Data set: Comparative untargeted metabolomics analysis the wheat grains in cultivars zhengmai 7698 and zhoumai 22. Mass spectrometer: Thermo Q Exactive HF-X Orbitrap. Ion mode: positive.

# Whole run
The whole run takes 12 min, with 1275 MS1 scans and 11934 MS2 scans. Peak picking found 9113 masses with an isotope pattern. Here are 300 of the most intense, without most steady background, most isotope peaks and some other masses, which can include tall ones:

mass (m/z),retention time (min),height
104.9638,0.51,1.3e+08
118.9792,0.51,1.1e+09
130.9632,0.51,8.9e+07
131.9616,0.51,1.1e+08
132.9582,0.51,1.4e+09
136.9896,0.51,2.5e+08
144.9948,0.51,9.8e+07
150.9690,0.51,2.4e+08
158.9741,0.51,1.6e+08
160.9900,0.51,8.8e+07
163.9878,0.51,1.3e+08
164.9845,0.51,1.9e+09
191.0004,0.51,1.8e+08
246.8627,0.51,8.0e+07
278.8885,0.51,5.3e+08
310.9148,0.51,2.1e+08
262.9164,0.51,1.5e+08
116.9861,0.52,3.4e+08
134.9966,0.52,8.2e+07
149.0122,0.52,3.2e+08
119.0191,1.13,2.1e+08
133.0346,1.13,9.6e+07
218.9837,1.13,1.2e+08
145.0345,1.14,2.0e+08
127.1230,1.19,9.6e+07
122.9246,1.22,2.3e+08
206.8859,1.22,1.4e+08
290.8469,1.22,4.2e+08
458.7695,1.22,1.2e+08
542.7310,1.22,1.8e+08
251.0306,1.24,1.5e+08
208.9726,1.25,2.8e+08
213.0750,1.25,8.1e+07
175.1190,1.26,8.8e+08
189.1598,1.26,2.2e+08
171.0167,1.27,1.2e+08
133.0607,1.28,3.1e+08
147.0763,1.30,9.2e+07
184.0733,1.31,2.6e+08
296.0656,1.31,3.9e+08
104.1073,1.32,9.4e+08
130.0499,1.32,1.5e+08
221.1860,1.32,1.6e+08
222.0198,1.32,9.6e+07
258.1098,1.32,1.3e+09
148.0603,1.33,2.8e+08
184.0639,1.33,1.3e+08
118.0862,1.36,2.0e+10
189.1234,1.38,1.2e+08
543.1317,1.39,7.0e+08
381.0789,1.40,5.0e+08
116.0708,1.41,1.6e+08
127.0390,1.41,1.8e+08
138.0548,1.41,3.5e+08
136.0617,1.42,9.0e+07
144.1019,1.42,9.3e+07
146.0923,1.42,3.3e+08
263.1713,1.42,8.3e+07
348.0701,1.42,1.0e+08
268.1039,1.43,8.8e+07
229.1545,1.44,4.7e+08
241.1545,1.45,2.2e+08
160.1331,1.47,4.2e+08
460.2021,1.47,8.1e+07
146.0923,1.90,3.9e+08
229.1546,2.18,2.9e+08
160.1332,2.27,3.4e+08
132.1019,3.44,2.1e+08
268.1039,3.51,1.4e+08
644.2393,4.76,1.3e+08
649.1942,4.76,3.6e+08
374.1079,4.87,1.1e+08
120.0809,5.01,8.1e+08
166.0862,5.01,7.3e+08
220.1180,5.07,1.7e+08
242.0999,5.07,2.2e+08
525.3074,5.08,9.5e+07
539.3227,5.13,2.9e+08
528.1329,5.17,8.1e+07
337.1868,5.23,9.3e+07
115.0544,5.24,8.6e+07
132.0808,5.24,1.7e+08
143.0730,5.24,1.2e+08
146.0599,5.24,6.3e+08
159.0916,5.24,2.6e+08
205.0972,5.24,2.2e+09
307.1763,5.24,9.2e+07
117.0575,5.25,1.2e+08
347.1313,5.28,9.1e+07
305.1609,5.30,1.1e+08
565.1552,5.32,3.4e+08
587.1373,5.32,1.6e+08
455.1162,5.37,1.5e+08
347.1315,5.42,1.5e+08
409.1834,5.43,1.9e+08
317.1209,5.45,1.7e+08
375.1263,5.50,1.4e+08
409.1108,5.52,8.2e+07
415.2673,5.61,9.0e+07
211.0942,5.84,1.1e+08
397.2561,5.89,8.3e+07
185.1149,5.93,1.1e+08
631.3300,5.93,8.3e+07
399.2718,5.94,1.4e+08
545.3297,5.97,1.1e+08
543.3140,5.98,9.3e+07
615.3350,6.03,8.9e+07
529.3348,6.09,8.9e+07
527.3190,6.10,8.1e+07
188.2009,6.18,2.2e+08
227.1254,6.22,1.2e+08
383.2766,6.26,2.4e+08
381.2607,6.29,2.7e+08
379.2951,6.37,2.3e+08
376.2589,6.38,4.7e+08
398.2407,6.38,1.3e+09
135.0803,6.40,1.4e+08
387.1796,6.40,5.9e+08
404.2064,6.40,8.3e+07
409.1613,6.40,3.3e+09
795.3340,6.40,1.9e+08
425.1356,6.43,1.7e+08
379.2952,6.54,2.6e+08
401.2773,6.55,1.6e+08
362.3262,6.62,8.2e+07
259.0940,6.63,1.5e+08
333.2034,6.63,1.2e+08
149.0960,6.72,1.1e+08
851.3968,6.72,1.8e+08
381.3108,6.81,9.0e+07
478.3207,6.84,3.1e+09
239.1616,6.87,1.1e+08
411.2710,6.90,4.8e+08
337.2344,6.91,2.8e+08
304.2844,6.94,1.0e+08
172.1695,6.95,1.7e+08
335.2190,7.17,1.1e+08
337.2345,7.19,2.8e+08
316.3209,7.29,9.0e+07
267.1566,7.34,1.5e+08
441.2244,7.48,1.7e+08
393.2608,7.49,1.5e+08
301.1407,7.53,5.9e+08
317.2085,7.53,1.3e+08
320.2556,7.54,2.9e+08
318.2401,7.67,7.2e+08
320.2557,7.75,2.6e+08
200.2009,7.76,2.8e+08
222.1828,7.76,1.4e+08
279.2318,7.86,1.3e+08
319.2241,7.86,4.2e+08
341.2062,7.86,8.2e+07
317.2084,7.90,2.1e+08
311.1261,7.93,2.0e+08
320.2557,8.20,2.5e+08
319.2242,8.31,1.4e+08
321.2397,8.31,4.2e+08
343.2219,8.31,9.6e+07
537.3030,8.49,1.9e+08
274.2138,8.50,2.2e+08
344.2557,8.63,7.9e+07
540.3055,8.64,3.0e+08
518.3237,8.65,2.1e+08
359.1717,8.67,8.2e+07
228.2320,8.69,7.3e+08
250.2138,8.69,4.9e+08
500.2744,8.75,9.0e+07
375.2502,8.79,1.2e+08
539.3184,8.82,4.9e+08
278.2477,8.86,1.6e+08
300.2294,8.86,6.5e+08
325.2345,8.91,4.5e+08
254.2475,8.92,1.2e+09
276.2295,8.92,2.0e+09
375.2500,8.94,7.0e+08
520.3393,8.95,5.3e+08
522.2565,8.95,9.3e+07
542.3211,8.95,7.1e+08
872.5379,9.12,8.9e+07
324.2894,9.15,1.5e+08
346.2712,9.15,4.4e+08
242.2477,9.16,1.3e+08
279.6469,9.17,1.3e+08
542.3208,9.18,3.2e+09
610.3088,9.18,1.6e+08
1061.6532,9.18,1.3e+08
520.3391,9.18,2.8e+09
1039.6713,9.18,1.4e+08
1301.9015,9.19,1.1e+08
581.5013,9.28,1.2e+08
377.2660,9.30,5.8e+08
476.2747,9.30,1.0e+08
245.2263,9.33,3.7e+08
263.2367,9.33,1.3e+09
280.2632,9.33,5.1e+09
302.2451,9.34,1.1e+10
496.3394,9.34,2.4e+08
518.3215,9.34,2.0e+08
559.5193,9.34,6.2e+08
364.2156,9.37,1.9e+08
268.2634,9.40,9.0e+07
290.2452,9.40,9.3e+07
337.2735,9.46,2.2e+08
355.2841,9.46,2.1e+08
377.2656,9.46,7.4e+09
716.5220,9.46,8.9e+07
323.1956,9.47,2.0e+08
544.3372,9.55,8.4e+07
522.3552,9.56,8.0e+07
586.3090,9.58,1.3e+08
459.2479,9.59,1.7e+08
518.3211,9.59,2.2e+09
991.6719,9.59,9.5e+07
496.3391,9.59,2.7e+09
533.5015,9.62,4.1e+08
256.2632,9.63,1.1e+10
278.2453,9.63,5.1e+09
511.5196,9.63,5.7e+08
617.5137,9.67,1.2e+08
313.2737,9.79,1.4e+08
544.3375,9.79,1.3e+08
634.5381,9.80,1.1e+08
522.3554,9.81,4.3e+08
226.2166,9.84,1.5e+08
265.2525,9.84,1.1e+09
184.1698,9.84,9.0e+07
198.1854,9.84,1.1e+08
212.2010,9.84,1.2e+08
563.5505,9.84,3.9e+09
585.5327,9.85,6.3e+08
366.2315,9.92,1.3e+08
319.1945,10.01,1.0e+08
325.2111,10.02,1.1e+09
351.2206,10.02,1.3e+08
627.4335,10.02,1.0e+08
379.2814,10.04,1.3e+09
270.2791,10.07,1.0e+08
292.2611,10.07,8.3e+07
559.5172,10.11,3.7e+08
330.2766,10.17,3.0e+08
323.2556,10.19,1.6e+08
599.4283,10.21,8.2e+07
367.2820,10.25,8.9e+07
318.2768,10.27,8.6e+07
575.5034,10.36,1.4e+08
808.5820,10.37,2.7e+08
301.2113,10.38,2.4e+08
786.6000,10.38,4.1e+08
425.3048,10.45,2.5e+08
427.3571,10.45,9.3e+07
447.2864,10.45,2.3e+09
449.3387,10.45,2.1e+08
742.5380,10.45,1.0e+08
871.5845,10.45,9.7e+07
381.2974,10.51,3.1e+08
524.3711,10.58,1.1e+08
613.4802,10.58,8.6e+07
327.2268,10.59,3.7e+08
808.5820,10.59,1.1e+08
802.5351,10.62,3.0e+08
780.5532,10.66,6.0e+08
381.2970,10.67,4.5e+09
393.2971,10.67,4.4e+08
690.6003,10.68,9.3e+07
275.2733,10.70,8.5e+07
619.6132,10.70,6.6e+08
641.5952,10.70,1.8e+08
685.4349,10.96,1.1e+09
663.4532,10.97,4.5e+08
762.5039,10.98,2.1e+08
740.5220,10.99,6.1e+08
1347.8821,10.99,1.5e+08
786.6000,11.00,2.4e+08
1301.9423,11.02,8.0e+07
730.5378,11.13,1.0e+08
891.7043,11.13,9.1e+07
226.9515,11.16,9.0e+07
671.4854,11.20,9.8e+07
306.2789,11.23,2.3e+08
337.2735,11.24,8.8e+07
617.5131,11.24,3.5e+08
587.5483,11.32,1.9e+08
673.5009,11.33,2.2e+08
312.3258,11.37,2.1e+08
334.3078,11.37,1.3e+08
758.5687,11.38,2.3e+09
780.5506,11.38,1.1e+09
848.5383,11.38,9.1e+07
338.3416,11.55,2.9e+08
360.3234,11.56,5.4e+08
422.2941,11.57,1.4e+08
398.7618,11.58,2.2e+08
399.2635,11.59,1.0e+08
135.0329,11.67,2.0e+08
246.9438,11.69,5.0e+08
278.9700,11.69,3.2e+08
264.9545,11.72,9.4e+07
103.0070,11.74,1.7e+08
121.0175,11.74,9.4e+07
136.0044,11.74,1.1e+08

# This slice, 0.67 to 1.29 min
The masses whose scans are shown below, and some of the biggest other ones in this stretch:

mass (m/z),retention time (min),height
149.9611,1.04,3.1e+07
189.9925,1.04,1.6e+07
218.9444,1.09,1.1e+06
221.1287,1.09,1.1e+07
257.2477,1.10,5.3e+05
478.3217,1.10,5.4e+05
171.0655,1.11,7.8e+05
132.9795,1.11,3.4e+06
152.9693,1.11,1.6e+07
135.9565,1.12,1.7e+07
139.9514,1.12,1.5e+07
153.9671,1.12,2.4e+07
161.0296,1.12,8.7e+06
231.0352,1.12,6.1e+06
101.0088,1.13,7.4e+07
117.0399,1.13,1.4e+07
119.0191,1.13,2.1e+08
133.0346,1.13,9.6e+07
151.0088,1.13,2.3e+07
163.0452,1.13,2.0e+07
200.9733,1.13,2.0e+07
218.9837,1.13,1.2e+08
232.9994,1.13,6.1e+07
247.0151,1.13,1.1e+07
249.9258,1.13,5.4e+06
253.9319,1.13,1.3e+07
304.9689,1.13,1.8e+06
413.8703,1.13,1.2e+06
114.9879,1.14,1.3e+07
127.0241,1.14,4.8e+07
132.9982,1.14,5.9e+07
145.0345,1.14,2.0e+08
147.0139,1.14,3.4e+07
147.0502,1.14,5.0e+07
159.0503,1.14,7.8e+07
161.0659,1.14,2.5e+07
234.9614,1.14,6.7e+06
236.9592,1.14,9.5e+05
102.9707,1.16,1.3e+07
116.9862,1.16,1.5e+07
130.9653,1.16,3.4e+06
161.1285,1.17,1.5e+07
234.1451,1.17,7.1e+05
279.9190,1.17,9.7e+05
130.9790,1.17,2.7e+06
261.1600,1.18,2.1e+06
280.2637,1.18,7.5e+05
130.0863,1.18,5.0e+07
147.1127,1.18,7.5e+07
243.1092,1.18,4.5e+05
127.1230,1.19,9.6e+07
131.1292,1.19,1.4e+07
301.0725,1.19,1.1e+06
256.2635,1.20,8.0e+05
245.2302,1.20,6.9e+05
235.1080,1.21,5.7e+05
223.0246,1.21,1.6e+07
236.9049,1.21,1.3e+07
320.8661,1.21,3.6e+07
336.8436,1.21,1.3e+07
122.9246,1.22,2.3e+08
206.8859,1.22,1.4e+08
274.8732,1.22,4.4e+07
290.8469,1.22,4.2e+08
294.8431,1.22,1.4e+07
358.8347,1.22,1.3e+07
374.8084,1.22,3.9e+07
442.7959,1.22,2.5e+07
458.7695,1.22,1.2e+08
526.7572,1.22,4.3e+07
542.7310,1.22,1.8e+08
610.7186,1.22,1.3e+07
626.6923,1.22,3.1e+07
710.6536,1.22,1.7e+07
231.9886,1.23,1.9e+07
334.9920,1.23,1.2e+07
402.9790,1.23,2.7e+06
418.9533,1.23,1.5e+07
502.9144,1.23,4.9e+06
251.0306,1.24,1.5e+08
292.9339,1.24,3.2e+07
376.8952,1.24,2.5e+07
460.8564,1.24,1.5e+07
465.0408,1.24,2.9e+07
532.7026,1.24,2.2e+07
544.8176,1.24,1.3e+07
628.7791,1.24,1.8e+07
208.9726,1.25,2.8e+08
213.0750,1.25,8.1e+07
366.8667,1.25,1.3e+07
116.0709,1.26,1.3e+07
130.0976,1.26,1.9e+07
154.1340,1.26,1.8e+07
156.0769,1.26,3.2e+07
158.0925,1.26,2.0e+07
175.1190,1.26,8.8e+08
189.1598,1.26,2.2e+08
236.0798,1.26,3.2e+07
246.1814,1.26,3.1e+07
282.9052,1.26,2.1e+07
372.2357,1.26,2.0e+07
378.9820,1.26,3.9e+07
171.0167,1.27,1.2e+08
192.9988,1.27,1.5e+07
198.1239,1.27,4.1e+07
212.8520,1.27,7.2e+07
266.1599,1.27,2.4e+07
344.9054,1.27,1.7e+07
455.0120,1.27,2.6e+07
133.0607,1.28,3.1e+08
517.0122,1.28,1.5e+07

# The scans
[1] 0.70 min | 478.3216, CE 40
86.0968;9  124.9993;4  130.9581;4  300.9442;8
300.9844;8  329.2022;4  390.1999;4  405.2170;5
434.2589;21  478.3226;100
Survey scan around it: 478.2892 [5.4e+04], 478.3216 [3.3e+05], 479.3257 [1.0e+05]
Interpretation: C33H40N3+; most likely C33H39N3 as [M+H]+. No structure assigned.

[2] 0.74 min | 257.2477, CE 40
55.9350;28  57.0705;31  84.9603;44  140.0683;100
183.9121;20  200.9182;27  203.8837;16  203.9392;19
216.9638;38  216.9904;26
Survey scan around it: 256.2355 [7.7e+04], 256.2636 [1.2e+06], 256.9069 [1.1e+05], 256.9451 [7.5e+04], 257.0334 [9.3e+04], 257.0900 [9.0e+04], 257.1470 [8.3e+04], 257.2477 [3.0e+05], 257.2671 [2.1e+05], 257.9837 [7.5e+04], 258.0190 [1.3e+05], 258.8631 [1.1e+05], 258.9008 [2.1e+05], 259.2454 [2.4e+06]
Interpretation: Ion formula probably C16H33O2+. Some main peaks are unassigned, so the spectrum may be mixed. The spectrum may be mixed.

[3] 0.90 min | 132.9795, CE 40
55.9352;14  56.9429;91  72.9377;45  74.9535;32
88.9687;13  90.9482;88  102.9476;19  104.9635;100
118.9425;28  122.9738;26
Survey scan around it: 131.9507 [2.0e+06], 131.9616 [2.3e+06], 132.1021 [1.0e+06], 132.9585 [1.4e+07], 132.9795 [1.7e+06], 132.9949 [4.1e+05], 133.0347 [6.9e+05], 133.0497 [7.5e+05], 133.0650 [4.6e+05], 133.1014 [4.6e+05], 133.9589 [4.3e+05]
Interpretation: Likely inorganic or metal-containing ion. Estimated probability 0.80. The spectrum may be mixed.

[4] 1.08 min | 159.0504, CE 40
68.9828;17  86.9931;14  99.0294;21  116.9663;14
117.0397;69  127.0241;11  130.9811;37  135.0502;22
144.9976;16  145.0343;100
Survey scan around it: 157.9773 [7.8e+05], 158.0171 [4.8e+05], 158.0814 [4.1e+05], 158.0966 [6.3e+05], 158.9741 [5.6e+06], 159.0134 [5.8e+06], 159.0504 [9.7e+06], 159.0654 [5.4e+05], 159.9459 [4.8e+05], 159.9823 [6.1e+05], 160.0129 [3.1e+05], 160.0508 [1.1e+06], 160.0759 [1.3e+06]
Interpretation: Probably not a sample metabolite as such: magnesium adduct ion, MgC5H11O4+. Estimated probability 0.80. The spectrum may be mixed.

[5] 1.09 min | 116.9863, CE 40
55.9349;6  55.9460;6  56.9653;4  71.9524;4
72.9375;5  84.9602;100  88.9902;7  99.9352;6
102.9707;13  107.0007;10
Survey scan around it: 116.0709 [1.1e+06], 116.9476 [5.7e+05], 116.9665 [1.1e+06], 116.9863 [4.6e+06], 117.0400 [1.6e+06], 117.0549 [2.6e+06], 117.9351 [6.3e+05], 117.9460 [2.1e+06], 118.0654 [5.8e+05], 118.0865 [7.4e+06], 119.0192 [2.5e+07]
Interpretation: Likely inorganic or metal-containing ion. Estimated probability 0.80. The spectrum may be mixed.

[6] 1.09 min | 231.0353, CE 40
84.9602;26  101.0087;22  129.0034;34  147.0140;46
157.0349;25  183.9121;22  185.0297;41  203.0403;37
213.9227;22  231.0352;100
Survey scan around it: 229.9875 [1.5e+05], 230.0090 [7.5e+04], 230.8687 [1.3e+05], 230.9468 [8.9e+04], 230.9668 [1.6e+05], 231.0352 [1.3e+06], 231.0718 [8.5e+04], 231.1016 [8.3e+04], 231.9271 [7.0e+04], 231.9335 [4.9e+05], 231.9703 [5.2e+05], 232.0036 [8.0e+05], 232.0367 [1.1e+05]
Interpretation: Losses from the precursor: CO to 203.0403, CH2O2 to 185.0297, C2H2O3 to 157.0349. No formula scored well. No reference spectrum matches.

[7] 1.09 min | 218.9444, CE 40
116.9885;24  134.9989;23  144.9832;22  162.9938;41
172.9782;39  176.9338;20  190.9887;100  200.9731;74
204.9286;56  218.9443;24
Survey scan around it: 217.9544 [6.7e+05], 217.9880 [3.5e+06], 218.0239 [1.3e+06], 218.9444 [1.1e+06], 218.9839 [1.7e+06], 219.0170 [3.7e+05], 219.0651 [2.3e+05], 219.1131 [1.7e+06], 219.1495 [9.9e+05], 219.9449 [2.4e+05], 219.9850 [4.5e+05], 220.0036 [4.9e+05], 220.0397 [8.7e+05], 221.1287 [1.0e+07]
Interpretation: Likely inorganic or metal-containing ion. Estimated probability 0.80. The spectrum may be mixed.

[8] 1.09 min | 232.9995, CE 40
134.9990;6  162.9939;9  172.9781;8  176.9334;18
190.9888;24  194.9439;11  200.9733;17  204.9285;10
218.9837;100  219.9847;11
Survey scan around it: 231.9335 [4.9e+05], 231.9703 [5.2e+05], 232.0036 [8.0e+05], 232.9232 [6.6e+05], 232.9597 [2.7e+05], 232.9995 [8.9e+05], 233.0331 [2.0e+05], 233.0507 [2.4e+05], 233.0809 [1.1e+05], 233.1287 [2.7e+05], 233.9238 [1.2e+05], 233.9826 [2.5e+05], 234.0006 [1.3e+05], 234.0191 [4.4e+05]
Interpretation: Likely inorganic or metal-containing ion. Estimated probability 0.80. The spectrum may be mixed.

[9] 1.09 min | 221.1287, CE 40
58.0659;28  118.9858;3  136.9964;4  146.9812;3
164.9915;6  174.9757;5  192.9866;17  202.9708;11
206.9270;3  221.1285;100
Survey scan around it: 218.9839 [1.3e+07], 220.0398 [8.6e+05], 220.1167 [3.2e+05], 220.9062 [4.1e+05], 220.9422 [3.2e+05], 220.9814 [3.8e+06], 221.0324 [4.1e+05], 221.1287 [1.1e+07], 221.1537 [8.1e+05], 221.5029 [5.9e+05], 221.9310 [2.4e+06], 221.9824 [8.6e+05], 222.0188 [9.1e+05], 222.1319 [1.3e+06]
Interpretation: The ion is C12H17N2O2+. A better scan would help confirm this.

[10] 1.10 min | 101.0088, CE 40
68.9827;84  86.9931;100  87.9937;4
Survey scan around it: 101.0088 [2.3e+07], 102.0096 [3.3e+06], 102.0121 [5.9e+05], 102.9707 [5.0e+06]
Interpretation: Probably not a sample metabolite as such: magnesium adduct ion, MgC2H5O3+. Estimated probability 0.76.

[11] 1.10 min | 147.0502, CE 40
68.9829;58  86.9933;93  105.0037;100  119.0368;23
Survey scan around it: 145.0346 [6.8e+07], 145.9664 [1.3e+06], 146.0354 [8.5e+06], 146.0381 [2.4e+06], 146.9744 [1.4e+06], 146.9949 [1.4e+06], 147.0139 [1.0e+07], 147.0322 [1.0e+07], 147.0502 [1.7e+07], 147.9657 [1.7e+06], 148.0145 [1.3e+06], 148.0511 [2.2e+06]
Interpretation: Probably not a sample metabolite as such: magnesium adduct ion, MgC4H11O4+. Estimated probability 0.54. The spectrum may be mixed.

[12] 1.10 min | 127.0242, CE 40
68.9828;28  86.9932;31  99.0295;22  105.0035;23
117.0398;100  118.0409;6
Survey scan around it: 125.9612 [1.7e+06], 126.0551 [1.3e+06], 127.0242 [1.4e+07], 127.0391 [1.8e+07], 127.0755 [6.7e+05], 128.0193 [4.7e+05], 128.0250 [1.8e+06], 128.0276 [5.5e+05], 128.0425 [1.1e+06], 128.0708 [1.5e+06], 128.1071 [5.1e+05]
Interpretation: Probably not a sample metabolite as such: magnesium adduct ion, MgC4H7O3+. Estimated probability 0.75. The spectrum may be mixed.

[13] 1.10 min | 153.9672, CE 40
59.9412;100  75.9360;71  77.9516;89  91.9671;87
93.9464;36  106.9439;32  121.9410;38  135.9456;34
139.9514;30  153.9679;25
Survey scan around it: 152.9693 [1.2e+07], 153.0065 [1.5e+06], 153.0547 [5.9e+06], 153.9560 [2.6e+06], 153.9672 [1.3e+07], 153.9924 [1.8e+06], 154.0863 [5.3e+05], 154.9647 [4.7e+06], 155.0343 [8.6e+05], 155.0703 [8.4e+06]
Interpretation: Likely inorganic or metal-containing ion. Estimated probability 0.80.

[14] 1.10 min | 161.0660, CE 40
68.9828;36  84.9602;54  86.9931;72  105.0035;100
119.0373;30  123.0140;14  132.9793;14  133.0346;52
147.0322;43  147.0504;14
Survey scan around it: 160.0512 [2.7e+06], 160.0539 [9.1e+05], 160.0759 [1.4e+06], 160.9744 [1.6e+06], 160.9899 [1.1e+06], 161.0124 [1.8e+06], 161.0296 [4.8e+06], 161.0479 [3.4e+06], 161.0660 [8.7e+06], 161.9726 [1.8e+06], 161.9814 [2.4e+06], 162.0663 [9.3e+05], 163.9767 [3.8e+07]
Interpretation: Probably not a sample metabolite as such: magnesium adduct ion, MgC5H13O4+. Estimated probability 0.78. The spectrum may be mixed.

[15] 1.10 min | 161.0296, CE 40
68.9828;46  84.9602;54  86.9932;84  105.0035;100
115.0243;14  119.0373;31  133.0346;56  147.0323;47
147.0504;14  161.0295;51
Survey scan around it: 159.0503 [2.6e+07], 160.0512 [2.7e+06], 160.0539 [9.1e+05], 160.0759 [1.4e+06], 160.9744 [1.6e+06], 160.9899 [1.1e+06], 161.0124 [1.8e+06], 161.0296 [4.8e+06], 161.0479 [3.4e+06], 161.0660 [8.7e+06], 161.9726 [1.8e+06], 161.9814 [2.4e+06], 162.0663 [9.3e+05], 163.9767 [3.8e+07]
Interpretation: Probably not a sample metabolite as such: magnesium adduct ion, MgC4H9O5+. Estimated probability 0.71. The spectrum may be mixed.

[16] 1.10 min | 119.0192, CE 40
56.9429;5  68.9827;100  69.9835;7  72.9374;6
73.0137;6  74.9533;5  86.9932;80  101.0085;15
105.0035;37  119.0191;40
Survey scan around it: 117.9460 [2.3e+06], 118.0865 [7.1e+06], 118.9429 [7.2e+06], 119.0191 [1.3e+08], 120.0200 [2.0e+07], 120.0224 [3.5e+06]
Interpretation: Probably not a sample metabolite as such: magnesium adduct ion, MgC2H7O4+. Estimated probability 0.95.

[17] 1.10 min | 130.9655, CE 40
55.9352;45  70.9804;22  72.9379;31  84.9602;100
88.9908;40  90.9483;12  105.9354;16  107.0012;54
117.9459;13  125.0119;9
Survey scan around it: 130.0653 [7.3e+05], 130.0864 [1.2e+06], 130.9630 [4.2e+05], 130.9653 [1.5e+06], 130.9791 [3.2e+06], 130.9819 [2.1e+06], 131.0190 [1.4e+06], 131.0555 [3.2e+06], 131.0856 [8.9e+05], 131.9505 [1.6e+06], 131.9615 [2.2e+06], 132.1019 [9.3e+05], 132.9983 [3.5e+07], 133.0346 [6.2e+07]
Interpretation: Likely inorganic or metal-containing ion. Estimated probability 0.80. The spectrum may be mixed.

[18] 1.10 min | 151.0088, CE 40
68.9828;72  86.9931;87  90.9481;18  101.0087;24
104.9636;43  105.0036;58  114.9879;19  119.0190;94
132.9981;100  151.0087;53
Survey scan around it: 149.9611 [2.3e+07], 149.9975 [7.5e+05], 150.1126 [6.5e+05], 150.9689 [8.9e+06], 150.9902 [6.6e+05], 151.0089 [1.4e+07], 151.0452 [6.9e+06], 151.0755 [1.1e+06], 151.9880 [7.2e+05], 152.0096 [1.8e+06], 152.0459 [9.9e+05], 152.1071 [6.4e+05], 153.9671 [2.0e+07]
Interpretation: Probably not a sample metabolite as such: magnesium adduct ion, MgC2H7O6+. Estimated probability 0.72. The spectrum may be mixed.

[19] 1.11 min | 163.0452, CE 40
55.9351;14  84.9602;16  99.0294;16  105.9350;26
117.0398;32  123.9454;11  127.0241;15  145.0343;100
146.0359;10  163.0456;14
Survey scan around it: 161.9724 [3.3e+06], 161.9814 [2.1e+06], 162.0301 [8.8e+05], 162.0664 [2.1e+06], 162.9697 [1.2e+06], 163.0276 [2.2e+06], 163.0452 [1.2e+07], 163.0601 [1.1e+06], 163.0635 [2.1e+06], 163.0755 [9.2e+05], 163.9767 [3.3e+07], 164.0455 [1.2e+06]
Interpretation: Probably not a sample metabolite as such: magnesium adduct ion, MgC4H11O5+. Estimated probability 0.59.

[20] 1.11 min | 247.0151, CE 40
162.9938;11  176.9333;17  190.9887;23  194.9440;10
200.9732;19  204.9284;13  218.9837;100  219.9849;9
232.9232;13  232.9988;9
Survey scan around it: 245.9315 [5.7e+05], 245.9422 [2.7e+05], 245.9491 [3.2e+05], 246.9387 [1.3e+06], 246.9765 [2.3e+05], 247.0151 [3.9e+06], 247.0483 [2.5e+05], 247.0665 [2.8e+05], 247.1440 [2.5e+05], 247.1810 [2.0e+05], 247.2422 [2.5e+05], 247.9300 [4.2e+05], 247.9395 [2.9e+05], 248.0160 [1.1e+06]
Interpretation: Likely inorganic or metal-containing ion. Estimated probability 0.80.

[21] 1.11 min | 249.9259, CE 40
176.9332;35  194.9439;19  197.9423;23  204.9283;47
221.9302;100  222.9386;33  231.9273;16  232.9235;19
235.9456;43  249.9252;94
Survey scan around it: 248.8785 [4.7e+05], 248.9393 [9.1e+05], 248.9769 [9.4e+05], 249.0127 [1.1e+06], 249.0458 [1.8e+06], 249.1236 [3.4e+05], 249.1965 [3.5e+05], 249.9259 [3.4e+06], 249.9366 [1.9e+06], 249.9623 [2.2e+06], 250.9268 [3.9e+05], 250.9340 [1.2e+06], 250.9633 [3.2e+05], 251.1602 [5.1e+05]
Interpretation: Likely inorganic or metal-containing ion. Estimated probability 0.80. The spectrum may be mixed.

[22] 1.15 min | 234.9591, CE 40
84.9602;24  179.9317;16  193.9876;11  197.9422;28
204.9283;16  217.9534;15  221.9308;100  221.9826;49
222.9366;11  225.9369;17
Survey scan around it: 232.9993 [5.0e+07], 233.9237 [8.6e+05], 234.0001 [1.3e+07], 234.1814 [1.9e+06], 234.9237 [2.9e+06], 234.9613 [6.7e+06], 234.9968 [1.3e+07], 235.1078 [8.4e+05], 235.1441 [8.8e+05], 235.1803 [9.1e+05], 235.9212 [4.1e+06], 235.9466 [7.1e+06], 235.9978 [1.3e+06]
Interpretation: Likely inorganic or metal-containing ion. Estimated probability 0.80. The spectrum may be mixed.

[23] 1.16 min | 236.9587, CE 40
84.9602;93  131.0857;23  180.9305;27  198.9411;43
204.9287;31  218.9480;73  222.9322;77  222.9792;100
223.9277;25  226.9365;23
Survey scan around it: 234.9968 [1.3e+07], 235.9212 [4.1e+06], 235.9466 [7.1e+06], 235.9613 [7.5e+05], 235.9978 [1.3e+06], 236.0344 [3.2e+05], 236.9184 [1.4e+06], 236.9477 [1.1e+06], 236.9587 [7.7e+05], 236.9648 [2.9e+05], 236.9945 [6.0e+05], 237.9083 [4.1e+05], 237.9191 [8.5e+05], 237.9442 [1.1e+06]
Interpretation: Likely inorganic or metal-containing ion. Estimated probability 0.80. The spectrum may be mixed.

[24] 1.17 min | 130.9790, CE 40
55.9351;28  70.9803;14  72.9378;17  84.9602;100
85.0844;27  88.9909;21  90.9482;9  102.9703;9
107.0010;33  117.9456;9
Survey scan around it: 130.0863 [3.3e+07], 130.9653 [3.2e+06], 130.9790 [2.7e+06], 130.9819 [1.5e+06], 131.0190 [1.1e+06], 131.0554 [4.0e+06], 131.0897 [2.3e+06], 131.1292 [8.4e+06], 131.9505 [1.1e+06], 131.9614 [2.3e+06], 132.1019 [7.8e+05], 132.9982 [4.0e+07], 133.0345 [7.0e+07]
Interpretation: Likely inorganic or metal-containing ion. Estimated probability 0.80. The spectrum may be mixed.

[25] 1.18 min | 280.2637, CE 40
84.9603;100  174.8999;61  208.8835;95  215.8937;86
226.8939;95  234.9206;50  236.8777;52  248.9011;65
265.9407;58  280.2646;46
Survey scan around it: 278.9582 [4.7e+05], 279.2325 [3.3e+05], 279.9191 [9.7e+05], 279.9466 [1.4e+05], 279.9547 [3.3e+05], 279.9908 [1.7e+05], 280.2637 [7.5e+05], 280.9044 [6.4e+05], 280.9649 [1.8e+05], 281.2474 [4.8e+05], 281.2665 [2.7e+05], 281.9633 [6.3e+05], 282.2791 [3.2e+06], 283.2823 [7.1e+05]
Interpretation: Ion formula probably C18H34NO+. The call may need more than this one scan. Some main peaks are unassigned, so the spectrum may be mixed. The spectrum may be mixed.

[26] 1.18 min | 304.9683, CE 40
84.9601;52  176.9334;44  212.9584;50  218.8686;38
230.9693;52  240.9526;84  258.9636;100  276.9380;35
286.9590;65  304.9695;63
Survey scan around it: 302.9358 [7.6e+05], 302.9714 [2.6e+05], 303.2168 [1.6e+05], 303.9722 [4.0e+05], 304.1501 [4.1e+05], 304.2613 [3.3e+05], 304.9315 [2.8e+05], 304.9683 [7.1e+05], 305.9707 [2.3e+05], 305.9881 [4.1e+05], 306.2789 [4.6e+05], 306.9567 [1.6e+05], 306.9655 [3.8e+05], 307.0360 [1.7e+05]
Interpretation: Likely inorganic or metal-containing ion. Estimated probability 0.80.

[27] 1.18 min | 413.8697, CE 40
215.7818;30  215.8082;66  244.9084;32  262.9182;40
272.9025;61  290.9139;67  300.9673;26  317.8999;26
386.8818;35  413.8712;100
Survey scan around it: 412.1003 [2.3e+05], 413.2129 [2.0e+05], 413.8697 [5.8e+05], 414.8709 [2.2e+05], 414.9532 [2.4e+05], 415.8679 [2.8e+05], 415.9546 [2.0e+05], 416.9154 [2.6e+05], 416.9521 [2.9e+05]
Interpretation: Likely inorganic or metal-containing ion. Estimated probability 0.80.

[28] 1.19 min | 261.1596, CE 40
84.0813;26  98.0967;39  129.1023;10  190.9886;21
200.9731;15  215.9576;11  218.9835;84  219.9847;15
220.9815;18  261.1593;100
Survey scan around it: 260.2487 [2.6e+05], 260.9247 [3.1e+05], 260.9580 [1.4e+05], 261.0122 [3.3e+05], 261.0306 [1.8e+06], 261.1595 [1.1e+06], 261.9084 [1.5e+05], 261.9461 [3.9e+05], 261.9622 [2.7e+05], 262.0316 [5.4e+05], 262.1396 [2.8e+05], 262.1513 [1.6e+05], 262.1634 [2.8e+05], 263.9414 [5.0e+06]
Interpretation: Ion formula probably C15H21N2O2+. A better scan would help confirm this. The spectrum may be mixed.

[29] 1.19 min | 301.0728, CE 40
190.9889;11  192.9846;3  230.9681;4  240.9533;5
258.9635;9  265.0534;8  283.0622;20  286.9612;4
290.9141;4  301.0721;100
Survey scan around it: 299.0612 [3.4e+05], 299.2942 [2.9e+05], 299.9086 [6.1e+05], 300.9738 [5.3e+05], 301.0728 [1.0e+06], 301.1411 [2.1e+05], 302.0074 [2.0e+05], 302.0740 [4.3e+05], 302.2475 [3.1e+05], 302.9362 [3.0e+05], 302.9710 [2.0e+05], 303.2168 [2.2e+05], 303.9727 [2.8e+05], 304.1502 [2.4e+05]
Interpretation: Losses from the precursor: H2O to 283.0622, 2 H2O to 265.0534. No formula scored well. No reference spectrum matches.

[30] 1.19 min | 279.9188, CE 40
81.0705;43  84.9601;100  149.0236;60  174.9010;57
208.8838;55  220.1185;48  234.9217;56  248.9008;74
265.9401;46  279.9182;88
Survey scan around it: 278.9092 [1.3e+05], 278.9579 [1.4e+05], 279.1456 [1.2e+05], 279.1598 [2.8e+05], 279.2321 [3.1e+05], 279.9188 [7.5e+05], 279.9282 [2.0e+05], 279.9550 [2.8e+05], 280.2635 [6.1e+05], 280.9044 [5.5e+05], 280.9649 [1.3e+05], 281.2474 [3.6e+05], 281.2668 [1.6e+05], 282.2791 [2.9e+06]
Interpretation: Likely inorganic or metal-containing ion. A better scan would help confirm this. Estimated probability 0.78. The spectrum may be mixed.

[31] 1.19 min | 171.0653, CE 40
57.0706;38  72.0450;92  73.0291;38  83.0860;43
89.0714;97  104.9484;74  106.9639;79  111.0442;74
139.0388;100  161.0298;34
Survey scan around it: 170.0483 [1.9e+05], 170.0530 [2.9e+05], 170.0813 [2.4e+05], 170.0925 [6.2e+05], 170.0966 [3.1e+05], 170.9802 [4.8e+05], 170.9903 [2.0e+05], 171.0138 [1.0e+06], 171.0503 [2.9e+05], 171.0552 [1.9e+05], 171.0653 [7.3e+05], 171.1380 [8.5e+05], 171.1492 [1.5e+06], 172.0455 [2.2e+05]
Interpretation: Ion formula probably C8H11O4+. Another ion of the same compound would help confirm this. The spectrum may be mixed.

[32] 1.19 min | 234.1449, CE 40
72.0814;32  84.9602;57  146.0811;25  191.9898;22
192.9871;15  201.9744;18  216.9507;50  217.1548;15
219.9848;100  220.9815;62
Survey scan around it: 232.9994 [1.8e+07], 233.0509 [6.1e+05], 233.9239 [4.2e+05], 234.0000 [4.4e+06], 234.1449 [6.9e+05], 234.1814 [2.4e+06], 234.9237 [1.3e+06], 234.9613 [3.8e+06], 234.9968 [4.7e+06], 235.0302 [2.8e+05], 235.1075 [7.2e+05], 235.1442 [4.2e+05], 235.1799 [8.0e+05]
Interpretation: Ion formula probably C9H20N3O4+. The call may need more than this one scan. Some main peaks are unassigned, so the spectrum may be mixed. The spectrum may be mixed.

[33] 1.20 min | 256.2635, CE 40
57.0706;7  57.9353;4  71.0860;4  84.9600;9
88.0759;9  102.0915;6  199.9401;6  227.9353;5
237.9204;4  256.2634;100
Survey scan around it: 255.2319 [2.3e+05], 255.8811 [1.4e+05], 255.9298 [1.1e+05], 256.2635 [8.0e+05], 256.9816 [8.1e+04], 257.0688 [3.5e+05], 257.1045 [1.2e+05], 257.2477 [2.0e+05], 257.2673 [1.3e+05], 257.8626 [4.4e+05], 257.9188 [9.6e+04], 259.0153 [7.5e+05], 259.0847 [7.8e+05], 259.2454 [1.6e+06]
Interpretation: The ion is C16H34NO+.

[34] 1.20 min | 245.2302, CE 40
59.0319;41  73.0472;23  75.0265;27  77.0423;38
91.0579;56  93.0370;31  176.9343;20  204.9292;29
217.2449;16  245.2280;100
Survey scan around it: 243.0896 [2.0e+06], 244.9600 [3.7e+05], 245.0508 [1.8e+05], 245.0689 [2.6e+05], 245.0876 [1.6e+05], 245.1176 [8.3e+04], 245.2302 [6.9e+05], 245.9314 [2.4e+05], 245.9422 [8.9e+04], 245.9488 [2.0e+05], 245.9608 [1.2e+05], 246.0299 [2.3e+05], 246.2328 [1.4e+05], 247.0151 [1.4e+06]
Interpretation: No formula scored well. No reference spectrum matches. The spectrum may be mixed.

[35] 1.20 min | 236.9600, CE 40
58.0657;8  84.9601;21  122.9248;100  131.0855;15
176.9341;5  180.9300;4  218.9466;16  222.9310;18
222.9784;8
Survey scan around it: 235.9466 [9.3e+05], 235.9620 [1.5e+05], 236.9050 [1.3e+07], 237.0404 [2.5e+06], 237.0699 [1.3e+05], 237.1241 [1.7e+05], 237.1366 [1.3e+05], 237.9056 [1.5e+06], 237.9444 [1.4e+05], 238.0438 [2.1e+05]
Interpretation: Likely inorganic or metal-containing ion. Estimated probability 0.65. The spectrum may be mixed.

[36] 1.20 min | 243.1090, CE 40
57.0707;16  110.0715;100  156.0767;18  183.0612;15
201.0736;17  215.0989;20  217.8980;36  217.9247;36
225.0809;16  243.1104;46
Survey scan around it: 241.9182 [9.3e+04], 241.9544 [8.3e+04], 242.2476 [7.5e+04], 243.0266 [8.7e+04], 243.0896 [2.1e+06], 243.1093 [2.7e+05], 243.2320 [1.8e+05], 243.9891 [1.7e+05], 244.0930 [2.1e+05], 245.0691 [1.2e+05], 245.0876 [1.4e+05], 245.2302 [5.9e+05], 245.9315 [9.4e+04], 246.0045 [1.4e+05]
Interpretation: The ion is C9H15N4O4+. Estimated probability 0.98. Class: Carboxylic acids and derivatives. A better scan would help confirm this. The spectrum may be mixed.
Fragment ions:
243.1104 = precursor
156.0767 = C6H10N3O2+ (C3H5NO2 lost)
110.0715 = C5H8N3+ (C4H7NO4 lost)
57.0707 = C4H9+ (C5H6N4O4 lost)

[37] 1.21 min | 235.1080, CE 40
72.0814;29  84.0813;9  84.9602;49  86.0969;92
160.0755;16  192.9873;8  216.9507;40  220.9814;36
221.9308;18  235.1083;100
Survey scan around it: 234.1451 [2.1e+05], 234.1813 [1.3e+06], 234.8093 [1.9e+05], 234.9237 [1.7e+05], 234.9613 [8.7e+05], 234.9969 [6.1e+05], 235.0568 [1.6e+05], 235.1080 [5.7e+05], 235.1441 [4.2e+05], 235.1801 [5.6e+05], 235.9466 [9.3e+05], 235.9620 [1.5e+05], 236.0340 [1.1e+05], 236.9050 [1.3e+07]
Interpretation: Ion formula probably C12H15N2O3+. A better scan would help confirm this. The spectrum may be mixed.

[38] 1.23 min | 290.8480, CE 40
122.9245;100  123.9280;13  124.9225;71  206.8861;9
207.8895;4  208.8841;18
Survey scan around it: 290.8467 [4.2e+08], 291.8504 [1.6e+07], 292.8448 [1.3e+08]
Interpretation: Likely inorganic or metal-containing ion. Estimated probability 0.80.

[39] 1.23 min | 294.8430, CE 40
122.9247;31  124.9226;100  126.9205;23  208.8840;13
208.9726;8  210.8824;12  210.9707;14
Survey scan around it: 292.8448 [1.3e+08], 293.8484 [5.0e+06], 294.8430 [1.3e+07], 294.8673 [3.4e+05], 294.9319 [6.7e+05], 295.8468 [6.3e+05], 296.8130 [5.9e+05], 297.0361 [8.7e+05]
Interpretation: Likely inorganic or metal-containing ion. Estimated probability 0.80.

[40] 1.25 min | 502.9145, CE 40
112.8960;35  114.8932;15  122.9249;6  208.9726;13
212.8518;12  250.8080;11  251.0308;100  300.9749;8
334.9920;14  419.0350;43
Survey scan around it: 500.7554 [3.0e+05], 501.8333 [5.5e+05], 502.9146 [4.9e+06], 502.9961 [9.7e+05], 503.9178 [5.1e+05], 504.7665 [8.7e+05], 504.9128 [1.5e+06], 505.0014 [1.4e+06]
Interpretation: Likely inorganic or metal-containing ion. Estimated probability 0.80.

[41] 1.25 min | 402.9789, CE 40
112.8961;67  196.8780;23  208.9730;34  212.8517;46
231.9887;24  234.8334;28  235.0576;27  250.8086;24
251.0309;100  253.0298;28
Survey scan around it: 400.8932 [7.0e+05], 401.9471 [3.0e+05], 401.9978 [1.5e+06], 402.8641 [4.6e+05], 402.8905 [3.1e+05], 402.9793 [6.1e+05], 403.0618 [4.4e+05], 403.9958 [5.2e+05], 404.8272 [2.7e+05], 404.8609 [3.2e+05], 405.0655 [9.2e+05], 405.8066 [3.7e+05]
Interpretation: Likely inorganic or metal-containing ion. Estimated probability 0.65. The spectrum may be mixed.

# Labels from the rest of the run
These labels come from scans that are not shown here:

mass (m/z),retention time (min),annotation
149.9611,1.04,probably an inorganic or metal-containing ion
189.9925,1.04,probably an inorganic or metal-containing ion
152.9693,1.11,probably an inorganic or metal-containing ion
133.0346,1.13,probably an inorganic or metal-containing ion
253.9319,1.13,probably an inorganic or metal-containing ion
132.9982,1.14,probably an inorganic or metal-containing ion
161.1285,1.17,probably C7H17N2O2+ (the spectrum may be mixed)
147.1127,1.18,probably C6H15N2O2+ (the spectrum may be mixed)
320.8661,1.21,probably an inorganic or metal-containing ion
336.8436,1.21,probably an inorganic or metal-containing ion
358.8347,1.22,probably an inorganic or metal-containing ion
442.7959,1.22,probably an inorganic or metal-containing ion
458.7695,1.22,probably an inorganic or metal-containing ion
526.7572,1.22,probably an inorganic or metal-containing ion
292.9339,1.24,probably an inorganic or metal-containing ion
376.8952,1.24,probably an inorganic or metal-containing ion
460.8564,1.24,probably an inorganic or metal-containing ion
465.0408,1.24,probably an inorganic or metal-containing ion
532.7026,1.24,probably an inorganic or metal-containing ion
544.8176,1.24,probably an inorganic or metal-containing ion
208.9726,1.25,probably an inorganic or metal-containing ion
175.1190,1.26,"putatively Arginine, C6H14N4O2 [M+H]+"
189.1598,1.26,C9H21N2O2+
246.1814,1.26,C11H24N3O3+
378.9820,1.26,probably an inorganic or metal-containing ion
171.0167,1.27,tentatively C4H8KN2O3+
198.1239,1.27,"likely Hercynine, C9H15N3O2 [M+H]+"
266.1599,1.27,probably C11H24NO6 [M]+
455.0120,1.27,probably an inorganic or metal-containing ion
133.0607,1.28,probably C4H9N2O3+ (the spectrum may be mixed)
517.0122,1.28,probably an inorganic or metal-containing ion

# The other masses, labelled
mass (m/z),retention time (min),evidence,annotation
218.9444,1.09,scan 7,probably an inorganic or metal-containing ion
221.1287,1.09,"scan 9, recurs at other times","probably C12H17N2O2+ (perhaps background, or a peak's tail)"
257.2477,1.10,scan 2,tentatively C16H33O2+ (the spectrum may be mixed)
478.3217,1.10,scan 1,probably C33H39N3 [M+H]+
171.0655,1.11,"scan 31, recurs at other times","tentatively C8H11O4+ (the spectrum may be mixed) (perhaps background, or a peak's tail)"
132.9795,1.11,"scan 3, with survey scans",probably an isotope peak of 130.9819
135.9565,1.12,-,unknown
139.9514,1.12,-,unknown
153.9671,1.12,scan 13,probably an inorganic or metal-containing ion
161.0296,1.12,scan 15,probably a magnesium adduct ion
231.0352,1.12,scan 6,unknown
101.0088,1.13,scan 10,probably a magnesium adduct ion
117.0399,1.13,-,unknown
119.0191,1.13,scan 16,probably a magnesium adduct ion
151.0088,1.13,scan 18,probably a magnesium adduct ion
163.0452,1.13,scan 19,probably a magnesium adduct ion
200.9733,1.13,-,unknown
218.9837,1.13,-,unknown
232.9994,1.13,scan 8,probably an inorganic or metal-containing ion
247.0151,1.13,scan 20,probably an inorganic or metal-containing ion
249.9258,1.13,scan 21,probably an inorganic or metal-containing ion
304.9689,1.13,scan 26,probably an inorganic or metal-containing ion
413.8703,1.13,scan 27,probably an inorganic or metal-containing ion
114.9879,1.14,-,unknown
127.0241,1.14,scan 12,probably a magnesium adduct ion
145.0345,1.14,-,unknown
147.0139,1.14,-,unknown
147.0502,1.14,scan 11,probably a magnesium adduct ion
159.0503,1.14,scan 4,probably a magnesium adduct ion
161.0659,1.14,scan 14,probably a magnesium adduct ion
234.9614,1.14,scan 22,probably an inorganic or metal-containing ion
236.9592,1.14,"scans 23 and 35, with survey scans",probably an isotope peak of 234.9614
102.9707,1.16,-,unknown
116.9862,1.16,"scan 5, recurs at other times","probably an inorganic or metal-containing ion (perhaps background, or a peak's tail)"
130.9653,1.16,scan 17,probably an inorganic or metal-containing ion
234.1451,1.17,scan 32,tentatively C9H20N3O4+ (the spectrum may be mixed)
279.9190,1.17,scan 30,probably an inorganic or metal-containing ion
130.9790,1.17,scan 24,probably an inorganic or metal-containing ion
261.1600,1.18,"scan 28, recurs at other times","tentatively C15H21N2O2+ (the spectrum may be mixed) (perhaps background, or a peak's tail)"
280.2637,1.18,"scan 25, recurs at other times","tentatively C18H34NO+ (the spectrum may be mixed) (perhaps background, or a peak's tail)"
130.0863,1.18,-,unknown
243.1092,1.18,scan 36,probably C9H15N4O4+ (the spectrum may be mixed)
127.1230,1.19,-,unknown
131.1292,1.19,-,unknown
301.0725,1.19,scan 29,unknown
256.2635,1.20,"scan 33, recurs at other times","probably C16H34NO+ (perhaps background, or a peak's tail)"
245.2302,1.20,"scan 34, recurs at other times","unknown (perhaps background, or a peak's tail)"
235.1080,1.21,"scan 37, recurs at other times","tentatively C12H15N2O3+ (the spectrum may be mixed) (perhaps background, or a peak's tail)"
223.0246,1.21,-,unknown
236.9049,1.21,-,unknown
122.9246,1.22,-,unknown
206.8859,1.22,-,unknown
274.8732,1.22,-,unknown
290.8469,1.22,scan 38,probably an inorganic or metal-containing ion
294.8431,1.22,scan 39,probably an inorganic or metal-containing ion
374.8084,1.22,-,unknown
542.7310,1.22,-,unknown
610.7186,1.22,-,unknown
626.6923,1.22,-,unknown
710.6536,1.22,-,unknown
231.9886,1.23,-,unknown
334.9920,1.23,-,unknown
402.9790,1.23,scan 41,probably an inorganic or metal-containing ion
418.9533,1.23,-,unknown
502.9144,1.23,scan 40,probably an inorganic or metal-containing ion
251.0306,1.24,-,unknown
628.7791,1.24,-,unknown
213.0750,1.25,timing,probably [M+K]+ of the molecule that gives 175.1190 (putatively Arginine)
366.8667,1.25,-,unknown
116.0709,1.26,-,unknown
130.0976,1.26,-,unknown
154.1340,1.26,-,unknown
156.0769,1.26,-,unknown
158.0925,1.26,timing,probably [M+H-NH3]+ of the molecule that gives 175.1190 (putatively Arginine)
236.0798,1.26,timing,probably [M+K]+ of the molecule that gives 198.1239 (likely Hercynine)
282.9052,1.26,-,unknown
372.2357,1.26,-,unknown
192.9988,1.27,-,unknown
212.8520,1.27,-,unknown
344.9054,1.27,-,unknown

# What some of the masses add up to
- At 1.26 min, 3 masses probably come from one molecule, putatively Arginine (C6H14N4O2): 175.1190 [M+H]+, 213.0750 [M+K]+ and 158.0925 [M+H-NH3]+.
- At 1.27 min, 2 masses probably come from one molecule, likely Hercynine (C9H15N3O2): 198.1239 [M+H]+ and 236.0798 [M+K]+.